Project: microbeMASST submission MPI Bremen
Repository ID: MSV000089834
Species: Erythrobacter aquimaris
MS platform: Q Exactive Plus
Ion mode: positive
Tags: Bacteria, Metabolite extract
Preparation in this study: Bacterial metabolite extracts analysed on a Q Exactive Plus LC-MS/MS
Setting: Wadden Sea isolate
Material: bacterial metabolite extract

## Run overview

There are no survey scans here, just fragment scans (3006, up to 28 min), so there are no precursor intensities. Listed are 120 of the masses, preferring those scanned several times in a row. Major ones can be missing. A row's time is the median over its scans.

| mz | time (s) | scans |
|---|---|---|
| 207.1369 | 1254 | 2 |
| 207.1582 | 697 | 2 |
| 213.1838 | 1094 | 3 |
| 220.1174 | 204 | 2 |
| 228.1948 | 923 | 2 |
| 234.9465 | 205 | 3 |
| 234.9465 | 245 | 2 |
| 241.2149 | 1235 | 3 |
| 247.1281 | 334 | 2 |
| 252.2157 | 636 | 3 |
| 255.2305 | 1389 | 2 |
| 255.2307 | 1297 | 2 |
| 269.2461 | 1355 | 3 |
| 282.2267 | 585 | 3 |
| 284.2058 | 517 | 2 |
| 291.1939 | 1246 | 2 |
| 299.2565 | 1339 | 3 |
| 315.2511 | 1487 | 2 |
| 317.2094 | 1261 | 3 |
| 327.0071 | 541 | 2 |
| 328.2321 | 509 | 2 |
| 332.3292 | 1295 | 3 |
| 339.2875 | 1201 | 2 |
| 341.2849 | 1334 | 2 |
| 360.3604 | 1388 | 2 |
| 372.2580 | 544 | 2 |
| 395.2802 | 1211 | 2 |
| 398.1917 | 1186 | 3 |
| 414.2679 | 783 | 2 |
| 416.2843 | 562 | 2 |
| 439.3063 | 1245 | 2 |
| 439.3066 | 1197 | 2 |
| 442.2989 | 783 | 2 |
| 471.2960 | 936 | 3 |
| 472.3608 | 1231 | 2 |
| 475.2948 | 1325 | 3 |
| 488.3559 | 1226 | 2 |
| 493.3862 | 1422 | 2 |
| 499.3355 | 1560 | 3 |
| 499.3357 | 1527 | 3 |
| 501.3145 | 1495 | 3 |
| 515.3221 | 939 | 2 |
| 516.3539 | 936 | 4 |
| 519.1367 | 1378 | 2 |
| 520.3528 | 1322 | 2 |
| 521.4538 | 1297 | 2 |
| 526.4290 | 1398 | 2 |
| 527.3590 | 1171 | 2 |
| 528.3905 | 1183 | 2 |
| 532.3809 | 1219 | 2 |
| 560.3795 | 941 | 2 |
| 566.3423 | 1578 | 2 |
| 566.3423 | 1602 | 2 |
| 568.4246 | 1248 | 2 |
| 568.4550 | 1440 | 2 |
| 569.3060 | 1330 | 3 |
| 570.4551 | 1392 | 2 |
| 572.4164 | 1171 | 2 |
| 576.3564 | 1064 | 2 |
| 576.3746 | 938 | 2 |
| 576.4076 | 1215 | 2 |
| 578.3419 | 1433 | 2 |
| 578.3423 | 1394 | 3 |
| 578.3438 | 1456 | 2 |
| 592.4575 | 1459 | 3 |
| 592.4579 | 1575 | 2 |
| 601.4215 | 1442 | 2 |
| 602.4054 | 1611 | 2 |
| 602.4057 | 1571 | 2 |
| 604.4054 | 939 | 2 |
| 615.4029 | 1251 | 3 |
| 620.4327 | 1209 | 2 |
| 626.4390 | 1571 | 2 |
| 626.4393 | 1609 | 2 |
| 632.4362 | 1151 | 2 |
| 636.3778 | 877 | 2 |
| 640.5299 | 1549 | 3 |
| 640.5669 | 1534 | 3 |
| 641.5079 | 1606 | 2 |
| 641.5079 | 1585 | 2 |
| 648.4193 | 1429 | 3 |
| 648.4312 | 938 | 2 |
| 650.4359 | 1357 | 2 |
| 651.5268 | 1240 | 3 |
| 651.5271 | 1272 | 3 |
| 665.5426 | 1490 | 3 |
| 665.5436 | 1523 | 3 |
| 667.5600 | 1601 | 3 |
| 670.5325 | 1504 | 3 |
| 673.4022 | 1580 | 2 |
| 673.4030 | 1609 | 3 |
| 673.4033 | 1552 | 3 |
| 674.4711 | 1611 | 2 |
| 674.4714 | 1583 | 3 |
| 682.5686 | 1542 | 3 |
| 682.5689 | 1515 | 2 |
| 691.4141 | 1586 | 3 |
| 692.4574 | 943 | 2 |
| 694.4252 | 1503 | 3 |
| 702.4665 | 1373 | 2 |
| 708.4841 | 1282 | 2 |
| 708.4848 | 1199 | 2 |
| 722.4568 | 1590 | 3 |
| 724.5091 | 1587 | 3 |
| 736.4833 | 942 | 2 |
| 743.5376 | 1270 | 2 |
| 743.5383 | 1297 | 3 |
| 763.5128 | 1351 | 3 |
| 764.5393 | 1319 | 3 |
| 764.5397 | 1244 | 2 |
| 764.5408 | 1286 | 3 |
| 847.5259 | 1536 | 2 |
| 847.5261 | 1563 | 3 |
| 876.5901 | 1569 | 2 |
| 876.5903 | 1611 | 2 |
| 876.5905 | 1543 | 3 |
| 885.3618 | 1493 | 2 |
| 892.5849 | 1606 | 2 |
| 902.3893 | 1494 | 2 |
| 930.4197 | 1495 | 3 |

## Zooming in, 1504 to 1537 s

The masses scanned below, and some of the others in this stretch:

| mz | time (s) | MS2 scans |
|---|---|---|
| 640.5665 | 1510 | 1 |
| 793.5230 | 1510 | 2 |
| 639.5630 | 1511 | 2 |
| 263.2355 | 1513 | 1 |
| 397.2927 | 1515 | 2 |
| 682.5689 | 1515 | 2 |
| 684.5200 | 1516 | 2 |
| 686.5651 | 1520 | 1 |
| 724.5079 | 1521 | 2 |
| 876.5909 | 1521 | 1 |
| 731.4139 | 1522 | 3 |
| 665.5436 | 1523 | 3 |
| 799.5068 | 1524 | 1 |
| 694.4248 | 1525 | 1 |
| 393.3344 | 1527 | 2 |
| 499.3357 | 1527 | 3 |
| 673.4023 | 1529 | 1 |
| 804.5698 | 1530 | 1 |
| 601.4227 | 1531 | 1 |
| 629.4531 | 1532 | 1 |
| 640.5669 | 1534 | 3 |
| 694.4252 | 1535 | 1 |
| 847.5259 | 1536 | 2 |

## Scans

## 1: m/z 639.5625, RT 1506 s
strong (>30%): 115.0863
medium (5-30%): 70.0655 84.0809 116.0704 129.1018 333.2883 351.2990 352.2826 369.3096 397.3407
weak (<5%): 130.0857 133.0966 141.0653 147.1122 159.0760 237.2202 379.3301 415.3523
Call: C38H75N2O5+; most likely C38H74N2O5 as [M+H]+. No structure assigned. (p = 1.00). Class: Carboxylic acids and derivatives.
Candidates for C38H74N2O5 [M+H]+, with the chance of each: CCCCCCCCCCCCCCCCC(=O)OC(CCCCCCCC)CCCCCCC(=O)NC(CCCN)C(=O)O: 6%; CCCCCCCCCCCCCCC(=O)OC(CCCCCCCCC)CCCCCCCC(=O)NC(CCCN)C(=O)O: 3%; CCCCCCCCCCCCCCCCC(=O)OC(CCCCCCCCCCCCC)CC(=O)NC(CCCN)C(=O)O (in silico): 3%; not listed: 88%
Assigned peaks: 397.3407 C23H45N2O3+; 369.3096 C21H41N2O3+; 352.2826 C21H38NO3+; 351.2990 C21H39N2O2+; 333.2883 C21H37N2O+; 129.1018 C6H13N2O+; 116.0704 C5H10NO2+; 115.0863 C5H11N2O+; 84.0809 C5H10N+; 70.0655 C4H8N+

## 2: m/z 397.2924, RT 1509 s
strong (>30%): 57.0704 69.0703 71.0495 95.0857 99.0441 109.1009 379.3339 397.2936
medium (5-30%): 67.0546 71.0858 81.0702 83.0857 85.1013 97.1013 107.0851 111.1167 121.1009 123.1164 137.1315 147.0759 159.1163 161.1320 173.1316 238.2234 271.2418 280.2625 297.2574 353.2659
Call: Tentative composition C23H41O5+. (p = 0.59).
Assigned peaks: 397.2936 precursor; 297.2574 C22H33+; 271.2418 C20H31+; 173.1316 C13H17+; 161.1320 C12H17+; 159.1163 C12H15+; 137.1315 C10H17+; 123.1164 C9H15+; 121.1009 C9H13+; 111.1167 C8H15+; 109.1009 C8H13+; 107.0851 C8H11+; 99.0441 C5H7O2+; 97.1013 C7H13+; 95.0857 C7H11+; 85.1013 C6H13+; 83.0857 C6H11+; 81.0702 C6H9+; 71.0858 C5H11+; 71.0495 C4H7O+; 69.0703 C5H9+; 67.0546 C5H7+; 57.0704 C4H9+

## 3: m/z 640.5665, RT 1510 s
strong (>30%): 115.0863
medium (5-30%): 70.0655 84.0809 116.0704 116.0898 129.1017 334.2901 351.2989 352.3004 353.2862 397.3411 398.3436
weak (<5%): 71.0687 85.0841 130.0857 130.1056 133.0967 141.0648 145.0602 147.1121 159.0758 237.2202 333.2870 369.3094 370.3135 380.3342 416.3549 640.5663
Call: Tentatively 5-amino-2-(7-henicosanoyloxydodecanoylamino)pentanoic acid, CCCCCCCCCCCCCCCCCCCCC(=O)OC(CCCCC)CCCCCC(=O)NC(CCCN)C(=O)O or a related isomer (C38H74N2O5, [M+H]+). (p = 0.51) Class: Carboxylic acids and derivatives. What was isolated is the M+1 isotope of that ion.

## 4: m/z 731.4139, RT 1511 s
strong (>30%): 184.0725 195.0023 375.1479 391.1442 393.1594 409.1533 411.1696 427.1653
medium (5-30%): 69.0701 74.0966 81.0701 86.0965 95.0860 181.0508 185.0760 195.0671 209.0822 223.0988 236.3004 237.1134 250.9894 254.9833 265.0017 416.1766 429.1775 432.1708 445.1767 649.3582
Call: By mass alone: 95.0860 C7H11+, 86.0965 C5H12N+, 81.0701 C6H9+, 74.0966 C4H12N+, 69.0701 C5H9+.

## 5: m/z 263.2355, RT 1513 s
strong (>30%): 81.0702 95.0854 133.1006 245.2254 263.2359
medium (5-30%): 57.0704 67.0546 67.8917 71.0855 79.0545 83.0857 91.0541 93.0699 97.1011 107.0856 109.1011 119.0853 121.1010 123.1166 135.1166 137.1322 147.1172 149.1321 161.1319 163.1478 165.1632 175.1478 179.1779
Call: The ion is C18H31O+. (p = 1.00). Class: Fatty Acyls.
Assigned peaks: 263.2359 precursor; 245.2254 C18H29+ (H2O lost); 175.1478 C13H19+ (C5H12O lost); 165.1632 C12H21+ (C6H10O lost); 163.1478 C12H19+ (C6H12O lost); 161.1319 C12H17+ (C6H14O lost); 149.1321 C11H17+ (C7H14O lost); 147.1172 C11H15+ (C7H16O lost); 137.1322 C10H17+ (C8H14O lost); 135.1166 C10H15+ (C8H16O lost); 133.1006 C10H13+ (C8H18O lost); 123.1166 C9H15+ (C9H16O lost); 121.1010 C9H13+ (C9H18O lost); 119.0853 C9H11+ (C9H20O lost); 109.1011 C8H13+ (C10H18O lost); 107.0856 C8H11+ (C10H20O lost); 97.1011 C7H13+ (C11H18O lost); 95.0854 C7H11+ (C11H20O lost); 93.0699 C7H9+ (C11H22O lost); 91.0541 C7H7+ (C11H24O lost); 83.0857 C6H11+ (C12H20O lost); 81.0702 C6H9+ (C12H22O lost); 79.0545 C6H7+ (C12H24O lost); 71.0855 C5H11+ (C13H20O lost); 67.0546 C5H7+ (C13H24O lost); 57.0704 C4H9+

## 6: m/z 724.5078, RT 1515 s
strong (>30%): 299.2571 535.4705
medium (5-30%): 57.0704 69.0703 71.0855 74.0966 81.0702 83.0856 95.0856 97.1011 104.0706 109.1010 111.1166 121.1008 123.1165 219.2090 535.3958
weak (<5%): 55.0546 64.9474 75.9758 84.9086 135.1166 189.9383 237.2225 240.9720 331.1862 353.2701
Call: PG 31:1, C37H71O10P, [M+NH4]+; phosphatidylglycerol (or its isomer BMP) by its class-specific fragments. Sum composition; the individual chains are not resolved.
Assigned peaks: 535.4705 C34H63O4+; 331.1862 C13H32O7P+; 299.2571 C18H35O3+; 135.1166 C10H15+; 123.1165 C9H15+; 121.1008 C9H13+; 111.1166 C8H15+; 109.1010 C8H13+; 104.0706 C4H10NO2+; 97.1011 C7H13+; 95.0856 C7H11+; 83.0856 C6H11+; 81.0702 C6H9+; 74.0966 C4H12N+; 71.0855 C5H11+; 69.0703 C5H9+; 57.0704 C4H9+

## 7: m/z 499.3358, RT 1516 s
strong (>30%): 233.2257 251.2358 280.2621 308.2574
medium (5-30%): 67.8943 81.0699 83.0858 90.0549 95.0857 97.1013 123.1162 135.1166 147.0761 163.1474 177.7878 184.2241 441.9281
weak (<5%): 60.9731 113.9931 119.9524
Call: By mass alone: 163.1474 C12H19+, 147.0761 C5H11N2O3+, 135.1166 C10H15+, 123.1162 C9H15+, 97.1013 C7H13+, 95.0857 C7H11+, 90.0549 C3H8NO2+, 83.0858 C6H11+, 81.0699 C6H9+. Formula candidates: C26H47N2O7+ 0.10.

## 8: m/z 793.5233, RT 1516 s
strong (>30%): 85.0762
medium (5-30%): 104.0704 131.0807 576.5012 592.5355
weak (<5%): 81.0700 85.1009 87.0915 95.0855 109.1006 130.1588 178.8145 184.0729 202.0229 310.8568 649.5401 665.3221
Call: By mass alone: 131.0807 C5H11N2O2+, 104.0704 C4H10NO2+, 85.0762 C4H9N2+.

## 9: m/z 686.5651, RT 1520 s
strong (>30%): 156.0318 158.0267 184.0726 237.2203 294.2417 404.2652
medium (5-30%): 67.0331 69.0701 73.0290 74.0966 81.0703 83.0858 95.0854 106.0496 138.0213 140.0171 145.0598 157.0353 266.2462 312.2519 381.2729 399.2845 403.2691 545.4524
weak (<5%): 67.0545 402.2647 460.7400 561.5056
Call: By mass alone: 145.0598 C5H9N2O3+, 106.0496 C3H8NO3+, 95.0854 C7H11+, 83.0858 C6H11+, 81.0703 C6H9+, 74.0966 C4H12N+, 73.0290 C3H5O2+, 69.0701 C5H9+.

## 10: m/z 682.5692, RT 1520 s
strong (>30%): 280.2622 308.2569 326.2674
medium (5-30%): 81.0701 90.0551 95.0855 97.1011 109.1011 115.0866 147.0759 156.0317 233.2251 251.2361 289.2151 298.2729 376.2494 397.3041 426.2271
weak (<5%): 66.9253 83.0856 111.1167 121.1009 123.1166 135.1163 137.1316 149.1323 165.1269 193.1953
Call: Tentative composition C39H76N3O6+. This ion alone may not settle the call. (p = 0.84).
Assigned peaks: 397.3041 C22H41N2O4+; 326.2674 C19H36NO3+; 308.2569 C19H34NO2+; 298.2729 C18H36NO2+; 289.2151 C19H29O2+; 280.2622 C18H34NO+; 251.2361 C17H31O+; 233.2251 C17H29+; 165.1269 C11H17O+; 147.0759 C5H11N2O3+; 135.1163 C10H15+; 123.1166 C9H15+; 121.1009 C9H13+; 115.0866 C5H11N2O+; 111.1167 C8H15+; 109.1011 C8H13+; 97.1011 C7H13+; 95.0855 C7H11+; 90.0551 C3H8NO2+; 83.0856 C6H11+; 81.0701 C6H9+

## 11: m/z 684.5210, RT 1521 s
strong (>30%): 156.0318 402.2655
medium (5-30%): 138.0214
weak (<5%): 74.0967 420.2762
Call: C39H74NO6S+; most likely C39H73NO6S as [M+H]+. No structure assigned. (p = 0.74).
Candidates for C39H73NO6S [M+H]+, with the chance of each: CCCCCCCCC=CCCCCCCCC(=O)NC(COC(=O)CCCCCCCC=CCCCCCCCC)CS(=O)(=O)O (in silico): 8%; CCCCCCCCC=CCCCCCCCC(=O)N(CC(O)CS(=O)(=O)O)C(=O)CCCCCCCC=CCCCCCCCC (in silico): 3%; not listed: 89%
Assigned peaks: 402.2655 C21H40NO4S+; 156.0318 C3H10NO4S+; 138.0214 C3H8NO3S+

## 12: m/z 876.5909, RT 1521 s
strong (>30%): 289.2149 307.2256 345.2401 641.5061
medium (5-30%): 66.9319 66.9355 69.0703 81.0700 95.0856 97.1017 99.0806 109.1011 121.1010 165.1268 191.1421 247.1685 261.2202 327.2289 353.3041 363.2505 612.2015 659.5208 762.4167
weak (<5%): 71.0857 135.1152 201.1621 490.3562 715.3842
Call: By mass alone: 121.1010 C9H13+, 109.1011 C8H13+, 99.0806 C6H11O+, 97.1017 C7H13+, 95.0856 C7H11+, 81.0700 C6H9+, 69.0703 C5H9+.

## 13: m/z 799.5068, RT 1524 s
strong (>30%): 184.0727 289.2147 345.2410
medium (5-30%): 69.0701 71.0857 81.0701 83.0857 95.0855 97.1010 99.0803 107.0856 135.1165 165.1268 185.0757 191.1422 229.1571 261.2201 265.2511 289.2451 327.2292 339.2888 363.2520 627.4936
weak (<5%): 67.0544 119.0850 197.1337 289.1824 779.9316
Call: By mass alone: 135.1165 C10H15+, 107.0856 C8H11+, 99.0803 C6H11O+, 97.1010 C7H13+, 95.0855 C7H11+, 83.0857 C6H11+, 81.0701 C6H9+, 71.0857 C5H11+, 69.0701 C5H9+.

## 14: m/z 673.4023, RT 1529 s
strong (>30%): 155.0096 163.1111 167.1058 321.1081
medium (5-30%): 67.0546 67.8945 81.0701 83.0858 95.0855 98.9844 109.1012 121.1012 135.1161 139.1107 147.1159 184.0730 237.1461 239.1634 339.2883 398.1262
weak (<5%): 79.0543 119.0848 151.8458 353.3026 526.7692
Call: By mass alone: 147.1159 C11H15+, 135.1161 C10H15+, 121.1012 C9H13+, 109.1012 C8H13+, 95.0855 C7H11+, 83.0858 C6H11+, 81.0701 C6H9+, 67.0546 C5H7+. Formula candidates: C40H58NaO7+ 0.09.

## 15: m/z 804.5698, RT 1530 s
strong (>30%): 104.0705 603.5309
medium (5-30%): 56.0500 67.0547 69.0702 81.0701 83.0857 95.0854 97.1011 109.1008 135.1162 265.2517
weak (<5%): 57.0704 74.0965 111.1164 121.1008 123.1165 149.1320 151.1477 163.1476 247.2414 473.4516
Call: C43H83NO10P+; most likely C43H82NO10P as [M+H]+. No structure assigned. (p = 0.93). Class: Glycerophospholipids.
Assigned peaks: 603.5309 C39H71O4+; 265.2517 C18H33O+; 135.1162 C10H15+; 109.1008 C8H13+; 104.0705 C4H10NO2+; 97.1011 C7H13+; 95.0854 C7H11+; 83.0857 C6H11+; 81.0701 C6H9+; 69.0702 C5H9+; 67.0547 C5H7+; 56.0500 C3H6N+

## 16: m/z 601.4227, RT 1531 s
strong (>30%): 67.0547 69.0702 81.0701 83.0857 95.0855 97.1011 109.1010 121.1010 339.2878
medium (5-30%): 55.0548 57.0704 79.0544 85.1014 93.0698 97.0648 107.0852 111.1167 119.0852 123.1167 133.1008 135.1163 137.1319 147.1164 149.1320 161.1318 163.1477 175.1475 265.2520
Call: Formula candidates: C40H57O4+ 0.67. The first would be C40H56O4 as [M+H]+. Assuming C40H57O4+: peaks explained: 339.2878 C21H39O3+, 265.2520 C18H33O+, 175.1475 C13H19+, 163.1477 C12H19+, 161.1318 C12H17+, 149.1320 C11H17+, 147.1164 C11H15+, 137.1319 C10H17+, 135.1163 C10H15+, 133.1008 C10H13+, 123.1167 C9H15+, 121.1010 C9H13+, 119.0852 C9H11+, 111.1167 C8H15+, 109.1010 C8H13+, 107.0852 C8H11+, 97.1011 C7H13+, 97.0648 C6H9O+, 95.0855 C7H11+, 93.0698 C7H9+, 85.1014 C6H13+, 83.0857 C6H11+, 81.0701 C6H9+, 79.0544 C6H7+, 69.0702 C5H9+, 67.0547 C5H7+, 57.0704 C4H9+, 55.0548 C4H7+.

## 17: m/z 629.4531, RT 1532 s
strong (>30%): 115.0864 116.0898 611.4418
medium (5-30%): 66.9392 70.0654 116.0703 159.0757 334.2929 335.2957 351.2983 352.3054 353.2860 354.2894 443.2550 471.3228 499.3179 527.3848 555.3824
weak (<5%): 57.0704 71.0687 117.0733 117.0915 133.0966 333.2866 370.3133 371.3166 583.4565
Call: By mass alone: 159.0757 C6H11N2O3+, 116.0703 C5H10NO2+, 115.0864 C5H11N2O+, 70.0654 C4H8N+. Commonly read as 70.0654 (proline immonium), though other structures fit.

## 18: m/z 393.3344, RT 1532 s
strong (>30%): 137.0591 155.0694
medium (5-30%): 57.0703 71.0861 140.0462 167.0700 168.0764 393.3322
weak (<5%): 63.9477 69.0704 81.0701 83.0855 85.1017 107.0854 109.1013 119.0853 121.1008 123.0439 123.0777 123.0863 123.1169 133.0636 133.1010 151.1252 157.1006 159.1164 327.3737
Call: C25H45O3+; most likely C25H44O3 as [M+H]+. No structure assigned. (p = 0.94). Class: Phenols.
Assigned peaks: 393.3322 precursor; 167.0700 C9H11O3+; 155.0694 C8H11O3+; 140.0462 C7H8O3+•; 137.0591 C8H9O2+; 123.0439 C7H7O2+; 71.0861 C5H11+; 57.0703 C4H9+

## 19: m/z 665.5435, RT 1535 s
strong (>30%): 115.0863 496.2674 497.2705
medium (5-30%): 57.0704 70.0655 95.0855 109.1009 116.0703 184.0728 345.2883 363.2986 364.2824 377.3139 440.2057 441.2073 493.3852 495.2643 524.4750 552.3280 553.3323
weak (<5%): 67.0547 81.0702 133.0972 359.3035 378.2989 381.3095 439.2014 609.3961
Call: C39H73N2O6+; most likely C39H72N2O6 as [M+H]+. No structure assigned. Much of the strong signal is not assigned to this ion.

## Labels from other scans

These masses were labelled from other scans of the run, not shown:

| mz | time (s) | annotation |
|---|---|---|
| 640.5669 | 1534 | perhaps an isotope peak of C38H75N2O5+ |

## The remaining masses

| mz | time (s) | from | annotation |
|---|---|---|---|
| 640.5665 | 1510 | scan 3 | perhaps an isotope peak of C38H75N2O5+ |
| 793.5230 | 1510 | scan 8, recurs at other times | unknown (perhaps background, or a peak's tail) |
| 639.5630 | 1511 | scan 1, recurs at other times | probably C38H74N2O5 [M+H]+ (perhaps background, or a peak's tail) |
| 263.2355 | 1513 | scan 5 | C18H31O+ |
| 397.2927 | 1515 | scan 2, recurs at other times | tentatively C23H41O5+ (perhaps background, or a peak's tail) |
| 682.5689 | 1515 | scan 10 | tentatively C39H76N3O6+ |
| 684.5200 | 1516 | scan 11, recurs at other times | probably C39H73NO6S [M+H]+ (perhaps background, or a peak's tail) |
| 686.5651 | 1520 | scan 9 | unknown |
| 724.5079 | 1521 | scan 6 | PG 31:1 or its isomer BMP, C37H71O10P [M+NH4]+ |
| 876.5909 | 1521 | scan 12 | unknown |
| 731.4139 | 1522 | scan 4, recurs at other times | unknown (perhaps background, or a peak's tail) |
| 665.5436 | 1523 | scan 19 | probably C39H72N2O6 [M+H]+ (the spectrum may be mixed) |
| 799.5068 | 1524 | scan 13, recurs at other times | unknown (perhaps background, or a peak's tail) |
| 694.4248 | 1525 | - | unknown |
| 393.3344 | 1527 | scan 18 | probably C25H44O3 [M+H]+ |
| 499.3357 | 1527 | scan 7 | unknown |
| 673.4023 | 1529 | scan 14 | unknown |
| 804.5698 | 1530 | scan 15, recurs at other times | probably C43H82NO10P [M+H]+ (perhaps background, or a peak's tail) |
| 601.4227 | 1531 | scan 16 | unknown |
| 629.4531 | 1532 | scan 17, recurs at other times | unknown (perhaps background, or a peak's tail) |
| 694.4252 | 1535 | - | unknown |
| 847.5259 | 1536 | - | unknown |